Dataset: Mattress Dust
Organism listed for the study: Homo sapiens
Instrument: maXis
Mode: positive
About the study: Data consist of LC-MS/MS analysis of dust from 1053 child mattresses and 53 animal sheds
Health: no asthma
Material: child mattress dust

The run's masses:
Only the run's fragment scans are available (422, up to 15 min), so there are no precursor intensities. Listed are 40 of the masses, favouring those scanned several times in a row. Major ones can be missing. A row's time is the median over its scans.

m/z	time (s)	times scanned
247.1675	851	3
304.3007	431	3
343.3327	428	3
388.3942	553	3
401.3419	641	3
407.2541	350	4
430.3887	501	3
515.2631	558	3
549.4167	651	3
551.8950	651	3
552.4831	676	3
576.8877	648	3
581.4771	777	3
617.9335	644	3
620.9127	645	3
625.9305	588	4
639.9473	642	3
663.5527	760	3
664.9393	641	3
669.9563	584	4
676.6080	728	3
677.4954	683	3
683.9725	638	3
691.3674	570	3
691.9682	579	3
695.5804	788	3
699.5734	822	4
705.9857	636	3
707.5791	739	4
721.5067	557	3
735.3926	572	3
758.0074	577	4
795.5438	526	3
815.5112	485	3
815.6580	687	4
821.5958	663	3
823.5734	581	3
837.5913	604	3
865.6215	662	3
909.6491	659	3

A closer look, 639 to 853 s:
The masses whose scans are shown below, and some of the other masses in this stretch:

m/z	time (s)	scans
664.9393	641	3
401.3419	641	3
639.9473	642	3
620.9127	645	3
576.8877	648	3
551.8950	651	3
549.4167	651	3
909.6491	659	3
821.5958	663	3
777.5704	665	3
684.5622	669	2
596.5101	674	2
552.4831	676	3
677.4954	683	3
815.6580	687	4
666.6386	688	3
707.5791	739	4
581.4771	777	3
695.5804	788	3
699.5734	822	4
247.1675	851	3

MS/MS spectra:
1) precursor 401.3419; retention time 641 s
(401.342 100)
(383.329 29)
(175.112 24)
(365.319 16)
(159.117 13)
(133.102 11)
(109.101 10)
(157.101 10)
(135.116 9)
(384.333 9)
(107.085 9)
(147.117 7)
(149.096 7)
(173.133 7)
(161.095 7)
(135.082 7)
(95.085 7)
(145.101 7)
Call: Level 3: C27H44O2 | [M+H]+ | 7-Oxocholesterol or isomer | CC(C)CCCC(C)C1CCC2C3C(=O)C=C4CC(O)CCC4(C)C3CCC12C. Class: Lipids and lipid-like molecules > Steroids and steroid derivatives.
Annotated peaks:
  m/z 401.342 C27H45O2+ (precursor)
  m/z 383.329 C27H43O+
  m/z 365.319 C27H41+
  m/z 175.112 C12H15O+
  m/z 173.133 C13H17+
  m/z 161.095 C11H13O+
  m/z 159.117 C12H15+
  m/z 157.101 C12H13+
  m/z 149.096 C10H13O+
  m/z 147.117 C11H15+
  m/z 145.101 C11H13+
  m/z 135.116 C10H15+
  m/z 109.101 C8H13+
  m/z 107.085 C8H11+
  m/z 95.085 C7H11+

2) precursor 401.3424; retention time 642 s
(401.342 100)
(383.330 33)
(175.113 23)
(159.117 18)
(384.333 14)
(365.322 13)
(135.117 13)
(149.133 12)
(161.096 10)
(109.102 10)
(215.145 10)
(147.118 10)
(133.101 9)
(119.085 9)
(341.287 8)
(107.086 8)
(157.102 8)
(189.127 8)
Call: C27H45O2+; most likely C27H44O2 as [M+H]+. No structure assigned. (p = 0.86). Class: Steroids and steroid derivatives.
Annotated peaks:
  m/z 401.342 C27H45O2+ (precursor)
  m/z 383.330 C27H43O+
  m/z 365.322 C27H41+
  m/z 341.287 C24H37O+
  m/z 215.145 C15H19O+
  m/z 189.127 C13H17O+
  m/z 175.113 C12H15O+
  m/z 161.096 C11H13O+
  m/z 159.117 C12H15+
  m/z 157.102 C12H13+
  m/z 149.133 C11H17+
  m/z 147.118 C11H15+
  m/z 135.117 C10H15+
  m/z 119.085 C9H11+
  m/z 109.102 C8H13+
  m/z 107.086 C8H11+

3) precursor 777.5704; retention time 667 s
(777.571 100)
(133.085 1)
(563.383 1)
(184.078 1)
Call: C40H82NaO12+; most likely C40H82O12 as [M+Na]+. No structure assigned. (p = 0.91). Class: Organooxygen compounds. This ion alone may not settle the call.
Annotated peaks:
  m/z 777.571 C40H82NaO12+ (precursor)
  m/z 563.383 C27H56NaO10+

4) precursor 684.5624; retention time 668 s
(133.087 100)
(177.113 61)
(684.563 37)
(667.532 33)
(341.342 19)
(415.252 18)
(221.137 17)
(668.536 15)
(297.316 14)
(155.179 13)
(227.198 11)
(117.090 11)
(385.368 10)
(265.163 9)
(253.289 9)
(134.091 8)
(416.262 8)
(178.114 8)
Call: C36H78NO10+; most likely C36H74O10 as [M+NH4]+. No structure assigned. (p = 0.99). Class: Organooxygen compounds.
Possible structures for C36H74O10 [M+NH4]+ (probability):
  CCCCCCCCCCCCCCCCCCOCCOCCOCCOCCOCCOCCOCCOCCOCCO (0.50)
  not listed (0.50)
Annotated peaks:
  m/z 684.563 C36H78NO10+ (precursor)
  m/z 667.532 C36H75O10+
  m/z 415.252 C18H39O10+
  m/z 341.342 C22H45O2+
  m/z 297.316 C20H41O+
  m/z 265.163 C12H25O6+
  m/z 253.289 C18H37+
  m/z 227.198 C14H27O2+
  m/z 155.179 C11H23+
  m/z 117.090 C6H13O2+

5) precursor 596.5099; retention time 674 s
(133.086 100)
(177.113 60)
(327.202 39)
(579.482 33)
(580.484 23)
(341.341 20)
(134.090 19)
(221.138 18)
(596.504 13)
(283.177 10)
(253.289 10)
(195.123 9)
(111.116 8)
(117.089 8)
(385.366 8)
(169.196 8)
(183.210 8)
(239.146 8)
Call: Ion formula C32H70NO8+; adduct and structure open. (p = 0.99). Class: Organooxygen compounds.
Annotated peaks:
  m/z 596.504 C32H70NO8+ (precursor)
  m/z 580.484 C31H66NO8+
  m/z 579.482 C32H67O8+
  m/z 327.202 C14H31O8+
  m/z 253.289 C18H37+
  m/z 195.123 C8H19O5+
  m/z 183.210 C13H27+
  m/z 169.196 C12H25+
  m/z 117.089 C6H13O2+
  m/z 111.116 C8H15+

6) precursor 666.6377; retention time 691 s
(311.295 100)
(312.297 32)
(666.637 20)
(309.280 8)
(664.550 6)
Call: Tentative composition C42H84NO4+. (p = 0.64).
Annotated peaks:
  m/z 666.637 C42H84NO4+ (precursor)
  m/z 311.295 C20H39O2+
  m/z 309.280 C20H37O2+

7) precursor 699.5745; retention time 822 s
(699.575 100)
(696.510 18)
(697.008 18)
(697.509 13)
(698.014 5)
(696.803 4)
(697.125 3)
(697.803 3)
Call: Reads as inorganic or metal-containing ion. (p = 0.80)

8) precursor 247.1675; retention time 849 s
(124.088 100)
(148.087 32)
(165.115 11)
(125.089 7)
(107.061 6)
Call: Tentative composition C12H19N6+. (p = 0.74).
Annotated peaks:
  m/z 165.115 C8H13N4+
  m/z 148.087 C8H10N3+
  m/z 124.088 C6H10N3+
  m/z 107.061 C6H7N2+

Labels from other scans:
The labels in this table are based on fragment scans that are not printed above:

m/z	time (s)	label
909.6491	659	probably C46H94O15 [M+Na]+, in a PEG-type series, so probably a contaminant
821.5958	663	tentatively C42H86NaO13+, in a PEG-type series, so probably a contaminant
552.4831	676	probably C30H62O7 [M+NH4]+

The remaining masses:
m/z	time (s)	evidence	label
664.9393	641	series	likely a PEG-type polymer or detergent, in a series with steps of C2H4O
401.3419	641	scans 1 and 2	tentatively 7-Oxocholesterol or an isomer, C27H44O2 [M+H]+
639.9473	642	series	likely a PEG-type polymer or detergent, in a series with steps of C2H4O
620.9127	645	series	likely a PEG-type polymer or detergent, in a series with steps of C2H4O
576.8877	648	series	likely a PEG-type polymer or detergent, in a series with steps of C2H4O
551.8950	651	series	likely a PEG-type polymer or detergent, in a series with steps of C2H4O
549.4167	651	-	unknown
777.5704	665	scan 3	probably C40H82O12 [M+Na]+, in a PEG-type series, so probably a contaminant
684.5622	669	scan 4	probably C36H74O10 [M+NH4]+
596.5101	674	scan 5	C32H70NO8+
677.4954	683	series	likely a PEG-type polymer or detergent, in a series with steps of C2H4O
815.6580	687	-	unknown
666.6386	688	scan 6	tentatively C42H84NO4+
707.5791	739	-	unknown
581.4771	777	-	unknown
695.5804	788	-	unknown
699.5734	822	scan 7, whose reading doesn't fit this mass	unknown
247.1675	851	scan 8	tentatively C12H19N6+